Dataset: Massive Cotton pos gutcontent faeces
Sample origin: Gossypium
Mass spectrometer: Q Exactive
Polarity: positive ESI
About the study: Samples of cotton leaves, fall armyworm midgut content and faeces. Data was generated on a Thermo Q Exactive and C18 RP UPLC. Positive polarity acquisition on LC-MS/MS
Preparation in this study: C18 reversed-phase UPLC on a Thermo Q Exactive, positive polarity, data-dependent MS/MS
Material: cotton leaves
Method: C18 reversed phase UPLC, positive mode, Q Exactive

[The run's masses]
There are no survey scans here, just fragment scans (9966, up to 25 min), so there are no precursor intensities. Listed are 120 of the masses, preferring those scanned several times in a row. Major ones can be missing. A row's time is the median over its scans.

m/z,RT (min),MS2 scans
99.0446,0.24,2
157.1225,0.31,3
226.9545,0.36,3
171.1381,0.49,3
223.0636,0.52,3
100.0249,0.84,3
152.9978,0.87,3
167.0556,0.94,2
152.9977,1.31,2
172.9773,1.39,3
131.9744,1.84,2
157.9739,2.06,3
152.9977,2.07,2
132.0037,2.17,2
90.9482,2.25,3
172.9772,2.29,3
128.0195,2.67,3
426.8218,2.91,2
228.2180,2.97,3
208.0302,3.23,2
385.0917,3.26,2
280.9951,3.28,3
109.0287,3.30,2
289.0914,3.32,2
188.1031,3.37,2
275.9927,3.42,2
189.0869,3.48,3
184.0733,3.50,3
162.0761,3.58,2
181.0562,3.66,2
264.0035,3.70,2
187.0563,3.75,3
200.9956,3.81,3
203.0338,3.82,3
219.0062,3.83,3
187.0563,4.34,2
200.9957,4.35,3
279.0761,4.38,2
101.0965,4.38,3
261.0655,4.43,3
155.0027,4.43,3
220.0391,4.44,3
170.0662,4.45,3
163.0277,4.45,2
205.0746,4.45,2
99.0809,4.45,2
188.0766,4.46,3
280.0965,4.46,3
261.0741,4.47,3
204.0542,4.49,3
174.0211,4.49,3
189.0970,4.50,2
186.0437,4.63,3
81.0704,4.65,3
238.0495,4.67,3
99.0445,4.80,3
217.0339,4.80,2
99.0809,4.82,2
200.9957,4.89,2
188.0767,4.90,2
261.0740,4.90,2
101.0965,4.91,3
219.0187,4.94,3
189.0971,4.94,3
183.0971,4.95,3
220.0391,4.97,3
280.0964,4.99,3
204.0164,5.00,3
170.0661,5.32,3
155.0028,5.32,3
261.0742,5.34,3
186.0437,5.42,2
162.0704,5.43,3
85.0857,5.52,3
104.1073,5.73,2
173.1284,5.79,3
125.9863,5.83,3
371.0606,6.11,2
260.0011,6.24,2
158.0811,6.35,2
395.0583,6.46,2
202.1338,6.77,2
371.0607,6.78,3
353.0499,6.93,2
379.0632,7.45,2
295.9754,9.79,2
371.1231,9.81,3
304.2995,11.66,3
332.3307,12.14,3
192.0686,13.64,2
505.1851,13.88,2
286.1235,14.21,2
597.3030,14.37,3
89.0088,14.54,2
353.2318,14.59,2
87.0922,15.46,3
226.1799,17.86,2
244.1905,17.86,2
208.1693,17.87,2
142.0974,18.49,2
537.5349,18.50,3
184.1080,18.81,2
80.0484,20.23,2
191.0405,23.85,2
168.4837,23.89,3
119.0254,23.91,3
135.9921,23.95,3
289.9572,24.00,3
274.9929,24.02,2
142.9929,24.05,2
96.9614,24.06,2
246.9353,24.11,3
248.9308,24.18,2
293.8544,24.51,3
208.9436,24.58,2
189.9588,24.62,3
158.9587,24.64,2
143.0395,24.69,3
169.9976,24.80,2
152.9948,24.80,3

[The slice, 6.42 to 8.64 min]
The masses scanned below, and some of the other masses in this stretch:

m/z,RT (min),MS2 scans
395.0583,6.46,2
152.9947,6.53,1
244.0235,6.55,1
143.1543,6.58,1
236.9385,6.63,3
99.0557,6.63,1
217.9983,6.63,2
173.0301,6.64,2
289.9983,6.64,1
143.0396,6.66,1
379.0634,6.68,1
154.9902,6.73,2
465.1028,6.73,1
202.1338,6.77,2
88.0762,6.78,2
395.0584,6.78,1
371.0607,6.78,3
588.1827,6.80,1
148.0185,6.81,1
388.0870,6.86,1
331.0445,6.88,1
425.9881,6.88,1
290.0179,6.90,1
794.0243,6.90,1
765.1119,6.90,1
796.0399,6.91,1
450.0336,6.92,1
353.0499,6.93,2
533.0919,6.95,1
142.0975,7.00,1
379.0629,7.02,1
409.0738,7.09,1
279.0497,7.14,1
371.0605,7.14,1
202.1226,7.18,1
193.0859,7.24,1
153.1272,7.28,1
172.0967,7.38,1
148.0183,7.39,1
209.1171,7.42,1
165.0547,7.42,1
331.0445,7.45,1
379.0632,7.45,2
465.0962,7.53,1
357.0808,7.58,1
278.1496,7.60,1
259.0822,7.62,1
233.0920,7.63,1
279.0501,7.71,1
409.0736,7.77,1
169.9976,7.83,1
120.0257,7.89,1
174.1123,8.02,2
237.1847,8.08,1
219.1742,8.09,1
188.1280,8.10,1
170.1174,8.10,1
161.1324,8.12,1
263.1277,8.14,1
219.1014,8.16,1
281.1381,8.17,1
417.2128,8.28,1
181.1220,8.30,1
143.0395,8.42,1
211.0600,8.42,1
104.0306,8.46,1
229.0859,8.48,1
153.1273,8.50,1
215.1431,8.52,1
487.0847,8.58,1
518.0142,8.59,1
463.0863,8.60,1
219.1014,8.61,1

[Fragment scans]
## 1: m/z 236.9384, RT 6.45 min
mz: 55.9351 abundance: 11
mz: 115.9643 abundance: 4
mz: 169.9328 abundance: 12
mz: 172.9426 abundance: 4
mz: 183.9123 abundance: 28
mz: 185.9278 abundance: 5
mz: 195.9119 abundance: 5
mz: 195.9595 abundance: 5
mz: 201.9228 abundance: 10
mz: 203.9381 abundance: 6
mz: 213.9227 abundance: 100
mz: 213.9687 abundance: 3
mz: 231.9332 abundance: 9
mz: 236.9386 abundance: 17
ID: Likely inorganic or metal-containing ion. Confidence 0.80.

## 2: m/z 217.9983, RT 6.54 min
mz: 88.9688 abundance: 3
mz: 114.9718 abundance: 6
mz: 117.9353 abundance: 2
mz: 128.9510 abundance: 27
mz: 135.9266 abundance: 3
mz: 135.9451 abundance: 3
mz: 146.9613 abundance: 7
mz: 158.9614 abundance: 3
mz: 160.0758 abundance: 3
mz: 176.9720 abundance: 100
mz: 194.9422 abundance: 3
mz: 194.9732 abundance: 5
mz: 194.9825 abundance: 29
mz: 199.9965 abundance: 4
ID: Likely inorganic or metal-containing ion. Confidence 0.80.

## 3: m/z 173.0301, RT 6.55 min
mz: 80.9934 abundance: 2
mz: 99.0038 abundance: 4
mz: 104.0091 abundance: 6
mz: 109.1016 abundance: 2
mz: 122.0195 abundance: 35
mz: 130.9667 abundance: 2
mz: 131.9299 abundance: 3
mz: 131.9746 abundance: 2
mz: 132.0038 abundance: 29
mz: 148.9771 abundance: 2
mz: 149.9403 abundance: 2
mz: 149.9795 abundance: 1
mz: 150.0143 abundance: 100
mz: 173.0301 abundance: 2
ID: Likely inorganic or metal-containing ion. A better scan would help confirm this. Confidence 0.78.

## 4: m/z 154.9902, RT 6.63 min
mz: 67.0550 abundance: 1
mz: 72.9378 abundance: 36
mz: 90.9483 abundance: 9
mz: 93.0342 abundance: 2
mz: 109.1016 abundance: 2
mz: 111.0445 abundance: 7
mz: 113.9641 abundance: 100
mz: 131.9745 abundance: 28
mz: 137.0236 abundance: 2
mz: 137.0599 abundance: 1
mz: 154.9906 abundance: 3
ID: Likely inorganic or metal-containing ion. Confidence 0.80.

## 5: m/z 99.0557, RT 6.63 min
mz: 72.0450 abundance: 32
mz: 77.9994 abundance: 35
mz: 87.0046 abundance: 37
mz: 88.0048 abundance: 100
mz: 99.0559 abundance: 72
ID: Composition C4H7N2O+; not identified further. A better scan would help confirm this.

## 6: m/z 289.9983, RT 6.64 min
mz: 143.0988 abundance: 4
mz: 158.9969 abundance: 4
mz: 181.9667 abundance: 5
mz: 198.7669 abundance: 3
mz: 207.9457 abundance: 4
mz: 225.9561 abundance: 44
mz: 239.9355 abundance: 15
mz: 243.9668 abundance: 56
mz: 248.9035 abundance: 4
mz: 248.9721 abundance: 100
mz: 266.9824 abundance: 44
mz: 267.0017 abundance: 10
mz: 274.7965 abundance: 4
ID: Likely inorganic or metal-containing ion. Confidence 0.80.

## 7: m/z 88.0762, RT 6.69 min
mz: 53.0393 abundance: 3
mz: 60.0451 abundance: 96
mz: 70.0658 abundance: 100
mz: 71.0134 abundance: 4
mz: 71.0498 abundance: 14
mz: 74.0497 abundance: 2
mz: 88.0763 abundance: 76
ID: C4H10NO+; most likely C4H9NO as [M+H]+. No structure assigned. Confidence 0.91.
Possible structures for C4H9NO [M+H]+ (probability):
  N-ethylacetamide, CCNC(C)=O 0.43
  3-methylazetidin-2-ol, CC1CNC1O 0.06
  1-methylazetidin-2-ol, CN1CCC1O 0.06
  2-methylazetidin-2-ol, CC1(O)CCN1 0.04
  other 0.41
Assigned peaks:
  m/z 60.0451 C2H6NO+
  m/z 70.0658 C4H8N+
  m/z 71.0498 C4H7O+
  m/z 88.0763 C4H10NO+ precursor

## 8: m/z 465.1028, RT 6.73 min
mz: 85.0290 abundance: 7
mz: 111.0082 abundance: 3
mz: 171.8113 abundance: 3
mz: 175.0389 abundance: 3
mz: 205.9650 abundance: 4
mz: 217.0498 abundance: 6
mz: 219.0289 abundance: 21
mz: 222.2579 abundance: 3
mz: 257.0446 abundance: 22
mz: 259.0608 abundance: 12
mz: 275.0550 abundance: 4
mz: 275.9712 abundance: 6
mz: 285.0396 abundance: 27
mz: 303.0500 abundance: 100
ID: Composition C21H21O12+; not identified further. Confidence 1.00.
Assigned peaks:
  m/z 85.0290 C4H5O2+
  m/z 217.0498 C12H9O4+
  m/z 219.0289 C11H7O5+
  m/z 257.0446 C14H9O5+
  m/z 259.0608 C14H11O5+
  m/z 285.0396 C15H9O6+
  m/z 303.0500 C15H11O7+

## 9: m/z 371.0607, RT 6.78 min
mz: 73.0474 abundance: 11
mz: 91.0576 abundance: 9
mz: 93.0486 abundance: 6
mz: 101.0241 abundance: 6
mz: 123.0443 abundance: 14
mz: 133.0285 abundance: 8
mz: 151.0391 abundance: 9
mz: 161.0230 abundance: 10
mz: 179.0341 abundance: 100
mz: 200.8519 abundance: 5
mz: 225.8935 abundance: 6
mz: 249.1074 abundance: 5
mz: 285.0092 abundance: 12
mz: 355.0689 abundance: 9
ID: C15H15O11+; most likely C15H14O11 as [M+H]+. No structure assigned. Confidence 0.97.
Assigned peaks:
  m/z 101.0241 C4H5O3+
  m/z 123.0443 C7H7O2+
  m/z 133.0285 C8H5O2+
  m/z 151.0391 C8H7O3+
  m/z 161.0230 C9H5O3+
  m/z 179.0341 C9H7O4+

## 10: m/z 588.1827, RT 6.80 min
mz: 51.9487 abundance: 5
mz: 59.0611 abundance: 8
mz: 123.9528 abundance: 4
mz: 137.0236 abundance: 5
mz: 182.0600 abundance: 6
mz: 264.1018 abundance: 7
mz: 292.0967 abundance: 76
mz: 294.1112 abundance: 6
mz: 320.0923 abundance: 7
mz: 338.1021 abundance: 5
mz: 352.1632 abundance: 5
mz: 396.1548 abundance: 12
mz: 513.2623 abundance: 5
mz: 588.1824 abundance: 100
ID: Formula candidates: C27H30N3O12+, score 0.24. Fragments with one fitting formula: 59.0611 C2H7N2+.

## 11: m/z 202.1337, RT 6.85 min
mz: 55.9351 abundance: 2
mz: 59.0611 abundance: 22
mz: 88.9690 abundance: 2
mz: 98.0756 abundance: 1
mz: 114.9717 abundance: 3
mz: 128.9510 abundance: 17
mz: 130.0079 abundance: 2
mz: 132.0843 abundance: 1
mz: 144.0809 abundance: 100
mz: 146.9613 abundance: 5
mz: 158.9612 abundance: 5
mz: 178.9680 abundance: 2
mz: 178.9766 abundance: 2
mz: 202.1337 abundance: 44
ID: Composition C12H16N3+; not identified further. Confidence 1.00. Likely class: Indoles and derivatives.
Assigned peaks:
  m/z 59.0611 C2H7N2+
  m/z 144.0809 C10H10N+
  m/z 202.1337 C12H16N3+ precursor

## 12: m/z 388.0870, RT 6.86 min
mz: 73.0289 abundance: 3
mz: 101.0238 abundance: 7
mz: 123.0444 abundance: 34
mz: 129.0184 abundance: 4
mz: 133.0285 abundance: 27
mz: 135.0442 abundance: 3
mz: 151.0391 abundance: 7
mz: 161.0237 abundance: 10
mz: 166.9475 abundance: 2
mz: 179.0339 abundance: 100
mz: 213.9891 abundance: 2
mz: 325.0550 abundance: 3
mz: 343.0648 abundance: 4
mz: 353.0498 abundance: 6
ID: Comes out with scan 9, and the two masses fit one molecule, C15H14O11, as [M+H]+ there and [M+NH4]+ here. So this ion is probably C15H18NO11+.
Assigned peaks:
  m/z 101.0238 C4H5O3+
  m/z 123.0444 C7H7O2+
  m/z 133.0285 C8H5O2+
  m/z 151.0391 C8H7O3+
  m/z 161.0237 C9H5O3+
  m/z 179.0339 C9H7O4+

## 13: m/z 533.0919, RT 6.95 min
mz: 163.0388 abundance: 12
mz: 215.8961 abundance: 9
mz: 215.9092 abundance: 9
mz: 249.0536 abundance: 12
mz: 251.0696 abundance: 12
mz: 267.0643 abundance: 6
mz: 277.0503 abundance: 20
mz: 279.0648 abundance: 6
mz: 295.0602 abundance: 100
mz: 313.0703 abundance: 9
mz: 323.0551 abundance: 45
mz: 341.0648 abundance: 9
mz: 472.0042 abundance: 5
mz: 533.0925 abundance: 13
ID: Formula candidates: C16H27N2O14P2+, score 0.19.

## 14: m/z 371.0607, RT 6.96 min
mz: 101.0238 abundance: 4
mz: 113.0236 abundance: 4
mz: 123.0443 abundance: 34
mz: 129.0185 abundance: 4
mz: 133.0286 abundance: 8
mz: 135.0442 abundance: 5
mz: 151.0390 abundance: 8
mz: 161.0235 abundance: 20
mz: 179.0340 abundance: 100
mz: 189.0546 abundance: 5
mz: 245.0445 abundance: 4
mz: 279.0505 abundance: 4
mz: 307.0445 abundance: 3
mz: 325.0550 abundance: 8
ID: Composition C15H15O11+; not identified further. Confidence 0.99.
Assigned peaks:
  m/z 101.0238 C4H5O3+
  m/z 123.0443 C7H7O2+
  m/z 129.0185 C5H5O4+
  m/z 133.0286 C8H5O2+
  m/z 135.0442 C8H7O2+
  m/z 151.0390 C8H7O3+
  m/z 161.0235 C9H5O3+
  m/z 179.0340 C9H7O4+
  m/z 189.0546 C11H9O3+
  m/z 279.0505 C13H11O7+

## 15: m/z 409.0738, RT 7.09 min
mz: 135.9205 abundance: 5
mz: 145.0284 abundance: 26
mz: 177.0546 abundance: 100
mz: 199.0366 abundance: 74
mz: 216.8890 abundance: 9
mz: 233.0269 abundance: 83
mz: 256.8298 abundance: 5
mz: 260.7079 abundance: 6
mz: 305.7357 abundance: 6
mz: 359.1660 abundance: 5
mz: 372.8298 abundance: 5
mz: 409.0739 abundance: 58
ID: O-Feruloylgalactaric acid, COc1cc(C=CC(=O)OC(C(=O)O)C(O)C(O)C(O)C(=O)O)ccc1O or a close isomer (C16H18O11, [M+Na]+). Confidence 0.96. Likely class: Organooxygen compounds.
Possible structures for C16H18O11 [M+Na]+ (probability):
  O-Feruloylgalactaric acid, COc1cc(C=CC(=O)OC(C(=O)O)C(O)C(O)C(O)C(=O)O)ccc1O 0.41
  other 0.59
Assigned peaks:
  m/z 145.0284 C9H5O2+
  m/z 177.0546 C10H9O3+
  m/z 199.0366 C10H8NaO3+
  m/z 233.0269 C6H10NaO8+
  m/z 409.0739 C16H18NaO11+ precursor

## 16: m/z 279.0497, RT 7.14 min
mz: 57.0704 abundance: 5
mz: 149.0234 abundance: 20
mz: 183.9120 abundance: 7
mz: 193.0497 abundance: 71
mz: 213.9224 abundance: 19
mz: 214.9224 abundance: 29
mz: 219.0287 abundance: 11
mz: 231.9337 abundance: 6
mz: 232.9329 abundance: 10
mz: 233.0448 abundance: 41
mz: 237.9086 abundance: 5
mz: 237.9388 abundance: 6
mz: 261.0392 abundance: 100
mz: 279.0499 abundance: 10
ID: C13H11O7+; most likely C13H10O7 as [M+H]+. No structure assigned. Confidence 0.71.
Assigned peaks:
  m/z 149.0234 C8H5O3+
  m/z 193.0497 C10H9O4+
  m/z 219.0287 C11H7O5+
  m/z 233.0448 C12H9O5+
  m/z 261.0392 C13H9O6+
  m/z 279.0499 C13H11O7+ precursor

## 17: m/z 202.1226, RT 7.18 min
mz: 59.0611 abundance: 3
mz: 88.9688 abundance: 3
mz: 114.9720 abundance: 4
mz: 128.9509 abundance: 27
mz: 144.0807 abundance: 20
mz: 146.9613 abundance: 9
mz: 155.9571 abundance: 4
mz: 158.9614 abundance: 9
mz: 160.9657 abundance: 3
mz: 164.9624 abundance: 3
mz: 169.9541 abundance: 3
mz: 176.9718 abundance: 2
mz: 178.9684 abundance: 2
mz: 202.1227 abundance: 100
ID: Fragments with one fitting formula: 144.0807 C10H10N+.

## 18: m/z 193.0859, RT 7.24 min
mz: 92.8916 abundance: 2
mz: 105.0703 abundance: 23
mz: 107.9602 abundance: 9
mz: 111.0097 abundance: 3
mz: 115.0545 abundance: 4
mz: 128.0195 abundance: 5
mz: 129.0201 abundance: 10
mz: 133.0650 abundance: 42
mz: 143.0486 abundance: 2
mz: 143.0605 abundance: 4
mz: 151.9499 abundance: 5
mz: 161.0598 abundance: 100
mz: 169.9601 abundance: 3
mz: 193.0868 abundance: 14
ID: Ion formula probably C11H13O3+. The call may need more than this one scan. Confidence 0.71.
Assigned peaks:
  m/z 105.0703 C8H9+
  m/z 133.0650 C9H9O+
  m/z 161.0598 C10H9O2+
  m/z 193.0868 C11H13O3+ precursor

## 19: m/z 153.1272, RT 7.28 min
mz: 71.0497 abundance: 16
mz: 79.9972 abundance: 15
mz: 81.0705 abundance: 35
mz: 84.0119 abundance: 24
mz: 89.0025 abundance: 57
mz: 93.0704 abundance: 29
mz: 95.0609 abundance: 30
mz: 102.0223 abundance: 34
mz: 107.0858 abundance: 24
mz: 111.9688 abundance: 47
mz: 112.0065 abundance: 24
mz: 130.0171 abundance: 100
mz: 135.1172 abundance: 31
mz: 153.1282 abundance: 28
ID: C10H17O+; most likely C10H16O as [M+H]+. No structure assigned.

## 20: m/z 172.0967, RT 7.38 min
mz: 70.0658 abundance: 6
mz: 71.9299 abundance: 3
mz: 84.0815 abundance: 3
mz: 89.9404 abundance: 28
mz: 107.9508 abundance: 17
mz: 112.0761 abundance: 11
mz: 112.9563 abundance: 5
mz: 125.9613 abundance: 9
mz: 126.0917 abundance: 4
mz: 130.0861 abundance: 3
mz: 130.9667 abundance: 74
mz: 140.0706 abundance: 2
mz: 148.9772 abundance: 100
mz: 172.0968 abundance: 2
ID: Ion formula probably C8H14NO3+. The call may need more than this one scan. Some main peaks are unassigned, so the spectrum may be mixed.

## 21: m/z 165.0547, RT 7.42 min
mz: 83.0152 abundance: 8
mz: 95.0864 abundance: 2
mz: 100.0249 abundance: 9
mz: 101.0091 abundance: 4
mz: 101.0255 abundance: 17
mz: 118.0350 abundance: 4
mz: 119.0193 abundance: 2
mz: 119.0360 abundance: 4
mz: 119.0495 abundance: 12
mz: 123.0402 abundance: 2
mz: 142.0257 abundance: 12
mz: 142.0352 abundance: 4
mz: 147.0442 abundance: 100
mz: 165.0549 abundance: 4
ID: Composition C9H9O3+; not identified further. Confidence 1.00. Likely class: Cinnamic acids and derivatives.
Assigned peaks:
  m/z 119.0495 C8H7O+
  m/z 147.0442 C9H7O2+
  m/z 165.0549 C9H9O3+ precursor

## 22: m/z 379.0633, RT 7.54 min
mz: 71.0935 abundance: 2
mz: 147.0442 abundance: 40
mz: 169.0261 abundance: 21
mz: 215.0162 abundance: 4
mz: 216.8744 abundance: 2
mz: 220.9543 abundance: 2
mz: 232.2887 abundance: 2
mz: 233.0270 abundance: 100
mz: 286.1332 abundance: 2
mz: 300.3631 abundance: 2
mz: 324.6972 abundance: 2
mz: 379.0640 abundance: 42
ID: Tentatively Coumaroyl + C6H9O8, O=C(C=Cc1ccc(O)cc1)OC(C(=O)O)C(O)C(O)C(O)C(=O)O (C15H16O10, [M+Na]+). Confidence 0.66.
Possible structures for C15H16O10 [M+Na]+ (probability):
  Coumaroyl + C6H9O8, O=C(C=Cc1ccc(O)cc1)OC(C(=O)O)C(O)C(O)C(O)C(=O)O 0.66
  other 0.34
Assigned peaks:
  m/z 147.0442 C9H7O2+
  m/z 169.0261 C9H6NaO2+
  m/z 233.0270 C6H10NaO8+
  m/z 379.0640 C15H16NaO10+ precursor

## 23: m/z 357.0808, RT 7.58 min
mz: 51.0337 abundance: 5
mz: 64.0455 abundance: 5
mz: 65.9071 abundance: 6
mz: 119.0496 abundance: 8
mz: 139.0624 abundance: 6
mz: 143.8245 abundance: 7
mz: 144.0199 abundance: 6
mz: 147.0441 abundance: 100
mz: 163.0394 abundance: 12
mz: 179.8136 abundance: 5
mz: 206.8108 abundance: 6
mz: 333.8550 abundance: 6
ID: Tentatively Coumaroyl + C6H9O8, O=C(C=Cc1ccc(O)cc1)OC(C(=O)O)C(O)C(O)C(O)C(=O)O (C15H16O10, [M+H]+). Another ion of the same compound would help confirm this. Confidence 0.61.
Assigned peaks:
  m/z 119.0496 C8H7O+
  m/z 147.0441 C9H7O2+
  m/z 163.0394 C9H7O3+

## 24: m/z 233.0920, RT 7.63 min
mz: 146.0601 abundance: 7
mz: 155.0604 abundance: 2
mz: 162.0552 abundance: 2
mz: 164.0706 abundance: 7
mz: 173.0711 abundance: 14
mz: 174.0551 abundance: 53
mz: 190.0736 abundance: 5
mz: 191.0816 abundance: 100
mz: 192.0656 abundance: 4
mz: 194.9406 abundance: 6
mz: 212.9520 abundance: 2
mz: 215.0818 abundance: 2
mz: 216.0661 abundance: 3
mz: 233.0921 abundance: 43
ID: C12H13N2O3+; most likely C12H12N2O3 as [M+H]+. No structure assigned. Confidence 0.78.
Assigned peaks:
  m/z 146.0601 C9H8NO+
  m/z 164.0706 C9H10NO2+
  m/z 173.0711 C10H9N2O+
  m/z 174.0551 C10H8NO2+
  m/z 191.0816 C10H11N2O2+
  m/z 233.0921 C12H13N2O3+ precursor

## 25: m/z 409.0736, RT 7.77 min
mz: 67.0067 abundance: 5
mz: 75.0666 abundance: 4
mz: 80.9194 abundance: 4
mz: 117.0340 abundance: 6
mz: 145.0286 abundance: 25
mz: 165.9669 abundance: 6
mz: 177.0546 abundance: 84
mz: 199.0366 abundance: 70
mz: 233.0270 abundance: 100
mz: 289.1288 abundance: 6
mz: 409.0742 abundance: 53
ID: O-Feruloylgalactaric acid, COc1cc(C=CC(=O)OC(C(=O)O)C(O)C(O)C(O)C(=O)O)ccc1O or a close isomer (C16H18O11, [M+Na]+). Confidence 0.96. Likely class: Organooxygen compounds.
Possible structures for C16H18O11 [M+Na]+ (probability):
  O-Feruloylgalactaric acid, COc1cc(C=CC(=O)OC(C(=O)O)C(O)C(O)C(O)C(=O)O)ccc1O 0.48
  other 0.52
Assigned peaks:
  m/z 117.0340 C8H5O+
  m/z 145.0286 C9H5O2+
  m/z 177.0546 C10H9O3+
  m/z 199.0366 C10H8NaO3+
  m/z 233.0270 C6H10NaO8+
  m/z 409.0742 C16H18NaO11+ precursor

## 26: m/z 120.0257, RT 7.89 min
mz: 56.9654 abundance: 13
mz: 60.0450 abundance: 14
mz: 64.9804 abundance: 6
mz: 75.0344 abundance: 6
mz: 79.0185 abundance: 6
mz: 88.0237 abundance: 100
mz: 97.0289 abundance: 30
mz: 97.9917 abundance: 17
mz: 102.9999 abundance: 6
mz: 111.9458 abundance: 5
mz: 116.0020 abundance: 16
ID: No annotation.

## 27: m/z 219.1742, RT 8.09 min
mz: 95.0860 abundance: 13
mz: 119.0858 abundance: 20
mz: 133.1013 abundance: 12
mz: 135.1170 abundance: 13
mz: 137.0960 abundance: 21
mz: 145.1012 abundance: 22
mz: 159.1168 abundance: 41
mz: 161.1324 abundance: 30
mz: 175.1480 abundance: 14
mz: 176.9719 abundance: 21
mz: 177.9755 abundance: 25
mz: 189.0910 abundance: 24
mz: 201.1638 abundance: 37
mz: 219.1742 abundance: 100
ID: Composition C15H23O+; not identified further. Confidence 1.00.
Possible structures (probability):
  5-hydroxyculmorin, CC1(C)C(O)CCC2(C)C3C(O)CC2(C)C(O)C31 as [M+H-2H2O]+ 0.14
  Buddledin C, C=C1CCC=C(C)C(=O)CC2C1CC2(C)C as [M+H]+ 0.05
  other 0.81
Assigned peaks:
  m/z 95.0860 C7H11+
  m/z 119.0858 C9H11+
  m/z 133.1013 C10H13+
  m/z 135.1170 C10H15+
  m/z 137.0960 C9H13O+
  m/z 145.1012 C11H13+
  m/z 159.1168 C12H15+
  m/z 161.1324 C12H17+
  m/z 175.1480 C13H19+
  m/z 201.1638 C15H21+
  m/z 219.1742 C15H23O+ precursor

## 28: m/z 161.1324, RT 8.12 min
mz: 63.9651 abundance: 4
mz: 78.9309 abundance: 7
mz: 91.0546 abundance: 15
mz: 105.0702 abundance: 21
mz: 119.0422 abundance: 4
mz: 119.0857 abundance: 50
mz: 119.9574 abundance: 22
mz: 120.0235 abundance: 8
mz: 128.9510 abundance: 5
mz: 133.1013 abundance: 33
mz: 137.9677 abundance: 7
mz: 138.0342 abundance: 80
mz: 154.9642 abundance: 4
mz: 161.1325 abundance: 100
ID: Composition C12H17+; not identified further. A better scan would help confirm this. Confidence 0.98.
Assigned peaks:
  m/z 91.0546 C7H7+
  m/z 105.0702 C8H9+
  m/z 119.0857 C9H11+
  m/z 133.1013 C10H13+
  m/z 161.1325 C12H17+ precursor

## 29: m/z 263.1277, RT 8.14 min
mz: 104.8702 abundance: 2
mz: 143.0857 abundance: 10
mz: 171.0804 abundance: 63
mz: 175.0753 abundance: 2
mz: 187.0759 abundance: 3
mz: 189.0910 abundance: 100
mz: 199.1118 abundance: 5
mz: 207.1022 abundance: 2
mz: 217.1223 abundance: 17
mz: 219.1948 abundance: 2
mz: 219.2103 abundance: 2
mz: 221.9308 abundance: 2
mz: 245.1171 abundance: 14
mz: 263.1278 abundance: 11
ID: Composition C15H19O4+; not identified further. Confidence 1.00.
Assigned peaks:
  m/z 143.0857 C11H11+
  m/z 171.0804 C12H11O+
  m/z 189.0910 C12H13O2+
  m/z 199.1118 C14H15O+
  m/z 217.1223 C14H17O2+
  m/z 245.1171 C15H17O3+
  m/z 263.1278 C15H19O4+ precursor

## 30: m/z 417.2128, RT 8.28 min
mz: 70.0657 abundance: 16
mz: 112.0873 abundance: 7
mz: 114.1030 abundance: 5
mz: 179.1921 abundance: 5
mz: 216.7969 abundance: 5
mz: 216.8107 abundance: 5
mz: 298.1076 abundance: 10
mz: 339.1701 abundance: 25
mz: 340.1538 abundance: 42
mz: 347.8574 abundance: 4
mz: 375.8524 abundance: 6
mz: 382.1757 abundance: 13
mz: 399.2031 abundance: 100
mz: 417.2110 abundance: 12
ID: Formula candidates: C21H29N4O5+, score 0.69. Top candidate: [M+H]+ of C21H28N4O5. Under C21H29N4O5+: peaks explained: 399.2031 C21H27N4O4+, 382.1757 C21H24N3O4+, 339.1701 C20H23N2O3+, 298.1076 C17H16NO4+, 114.1030 C5H12N3+, 112.0873 C5H10N3+, 70.0657 C4H8N+. Precursor loses H2O to 399.2031.

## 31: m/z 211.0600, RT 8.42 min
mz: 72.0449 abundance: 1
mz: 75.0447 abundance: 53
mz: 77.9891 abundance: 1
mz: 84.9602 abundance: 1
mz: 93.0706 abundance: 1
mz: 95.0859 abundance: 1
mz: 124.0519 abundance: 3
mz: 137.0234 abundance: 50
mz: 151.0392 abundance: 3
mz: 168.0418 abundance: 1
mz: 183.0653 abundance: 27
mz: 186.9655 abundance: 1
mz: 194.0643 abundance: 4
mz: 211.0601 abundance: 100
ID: Ion formula probably C10H11O5+. Confidence 0.81.
Assigned peaks:
  m/z 75.0447 C3H7O2+
  m/z 137.0234 C7H5O3+
  m/z 151.0392 C8H7O3+
  m/z 183.0653 C9H11O4+
  m/z 211.0601 C10H11O5+ precursor

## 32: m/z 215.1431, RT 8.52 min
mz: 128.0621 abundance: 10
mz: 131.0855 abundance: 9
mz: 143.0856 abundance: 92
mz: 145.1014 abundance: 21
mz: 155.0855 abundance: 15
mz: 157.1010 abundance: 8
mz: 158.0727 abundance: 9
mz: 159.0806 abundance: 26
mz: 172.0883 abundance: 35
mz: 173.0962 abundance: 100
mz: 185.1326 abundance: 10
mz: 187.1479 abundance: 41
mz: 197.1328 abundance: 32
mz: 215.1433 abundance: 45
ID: Composition C15H19O+; not identified further. Confidence 1.00.
Assigned peaks:
  m/z 131.0855 C10H11+
  m/z 143.0856 C11H11+
  m/z 145.1014 C11H13+
  m/z 155.0855 C12H11+
  m/z 157.1010 C12H13+
  m/z 159.0806 C11H11O+
  m/z 172.0883 C12H12O+•
  m/z 173.0962 C12H13O+
  m/z 185.1326 C14H17+
  m/z 187.1479 C14H19+
  m/z 197.1328 C15H17+
  m/z 215.1433 C15H19O+ precursor

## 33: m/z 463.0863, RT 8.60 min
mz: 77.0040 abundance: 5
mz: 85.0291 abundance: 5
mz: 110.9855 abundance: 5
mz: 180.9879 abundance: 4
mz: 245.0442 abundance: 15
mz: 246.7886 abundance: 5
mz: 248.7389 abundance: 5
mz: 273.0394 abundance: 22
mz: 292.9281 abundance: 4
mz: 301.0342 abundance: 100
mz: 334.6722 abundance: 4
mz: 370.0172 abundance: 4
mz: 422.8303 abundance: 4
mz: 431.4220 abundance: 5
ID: Precursor loses C6H10O5 to 301.0342. Fragments with one fitting formula: 85.0291 C4H5O2+.

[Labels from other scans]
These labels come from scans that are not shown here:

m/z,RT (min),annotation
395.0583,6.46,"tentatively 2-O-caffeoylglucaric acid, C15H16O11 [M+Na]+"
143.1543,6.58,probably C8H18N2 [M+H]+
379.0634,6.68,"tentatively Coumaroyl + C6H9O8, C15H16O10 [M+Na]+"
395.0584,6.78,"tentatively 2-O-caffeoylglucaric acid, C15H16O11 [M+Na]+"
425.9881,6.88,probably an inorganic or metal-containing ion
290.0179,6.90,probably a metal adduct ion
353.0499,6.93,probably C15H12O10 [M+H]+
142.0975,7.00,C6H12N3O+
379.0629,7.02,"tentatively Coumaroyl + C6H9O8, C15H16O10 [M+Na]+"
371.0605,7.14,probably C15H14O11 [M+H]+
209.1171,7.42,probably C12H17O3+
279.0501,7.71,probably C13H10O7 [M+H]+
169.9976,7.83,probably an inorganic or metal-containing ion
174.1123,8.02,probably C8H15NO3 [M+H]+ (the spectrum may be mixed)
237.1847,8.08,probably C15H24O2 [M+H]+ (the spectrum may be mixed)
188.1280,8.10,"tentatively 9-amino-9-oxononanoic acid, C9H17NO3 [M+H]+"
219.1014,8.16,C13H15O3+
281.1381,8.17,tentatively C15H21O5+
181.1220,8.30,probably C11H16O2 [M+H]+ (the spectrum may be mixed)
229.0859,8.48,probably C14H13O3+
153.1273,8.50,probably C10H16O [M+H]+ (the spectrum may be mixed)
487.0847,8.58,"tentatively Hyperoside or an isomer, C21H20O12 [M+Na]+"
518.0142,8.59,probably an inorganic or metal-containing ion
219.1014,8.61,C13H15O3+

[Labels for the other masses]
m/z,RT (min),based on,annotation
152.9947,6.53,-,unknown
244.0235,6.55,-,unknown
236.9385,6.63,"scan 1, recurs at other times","probably an inorganic or metal-containing ion (perhaps background, or a peak's tail)"
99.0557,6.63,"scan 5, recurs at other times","probably C4H7N2O+ (perhaps background, or a peak's tail)"
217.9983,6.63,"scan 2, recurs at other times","probably an inorganic or metal-containing ion (perhaps background, or a peak's tail)"
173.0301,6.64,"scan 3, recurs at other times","probably an inorganic or metal-containing ion (perhaps background, or a peak's tail)"
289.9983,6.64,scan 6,probably an inorganic or metal-containing ion
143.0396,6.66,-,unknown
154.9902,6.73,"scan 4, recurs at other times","probably an inorganic or metal-containing ion (perhaps background, or a peak's tail)"
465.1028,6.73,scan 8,C21H21O12+
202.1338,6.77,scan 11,C12H16N3+
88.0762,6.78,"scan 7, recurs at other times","probably C4H9NO [M+H]+ (perhaps background, or a peak's tail)"
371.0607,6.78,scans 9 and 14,probably C15H14O11 [M+H]+
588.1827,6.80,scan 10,unknown
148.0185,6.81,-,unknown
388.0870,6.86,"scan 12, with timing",probably [M+NH4]+ of the molecule that gives 371.0607 (C15H14O11)
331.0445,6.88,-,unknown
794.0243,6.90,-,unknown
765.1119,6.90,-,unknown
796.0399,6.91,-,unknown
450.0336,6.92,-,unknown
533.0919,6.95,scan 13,unknown
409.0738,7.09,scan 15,"O-Feruloylgalactaric acid or an isomer, C16H18O11 [M+Na]+"
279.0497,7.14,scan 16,probably C13H10O7 [M+H]+
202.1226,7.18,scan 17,unknown
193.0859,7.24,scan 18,tentatively C11H13O3+
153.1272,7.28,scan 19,probably C10H16O [M+H]+
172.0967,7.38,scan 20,tentatively C8H14NO3+ (the spectrum may be mixed)
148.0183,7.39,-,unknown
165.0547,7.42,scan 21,C9H9O3+
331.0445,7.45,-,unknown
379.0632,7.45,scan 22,"tentatively Coumaroyl + C6H9O8, C15H16O10 [M+Na]+"
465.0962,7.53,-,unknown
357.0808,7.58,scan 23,"tentatively Coumaroyl + C6H9O8, C15H16O10 [M+H]+"
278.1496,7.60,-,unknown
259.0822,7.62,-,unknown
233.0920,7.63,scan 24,probably C12H12N2O3 [M+H]+
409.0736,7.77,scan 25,"O-Feruloylgalactaric acid or an isomer, C16H18O11 [M+Na]+"
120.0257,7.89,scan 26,unknown
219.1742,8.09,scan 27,C15H23O+
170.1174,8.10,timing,probably [M+H-H2O]+ of the molecule that gives 188.1280 (tentatively 9-amino-9-oxononanoic acid)
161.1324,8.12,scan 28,probably C12H17+
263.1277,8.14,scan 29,C15H19O4+
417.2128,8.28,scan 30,unknown
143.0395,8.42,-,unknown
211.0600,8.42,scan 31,tentatively C10H11O5+
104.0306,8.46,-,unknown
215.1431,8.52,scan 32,C15H19O+
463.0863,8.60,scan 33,unknown

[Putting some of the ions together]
- At 6.78 min, 2 masses probably come from one molecule, C15H14O11: 371.0607 [M+H]+ and 388.0870 [M+NH4]+.
- At 8.10 min, 2 masses probably come from one molecule, tentatively 9-amino-9-oxononanoic acid (C9H17NO3): 188.1280 [M+H]+ and 170.1174 [M+H-H2O]+.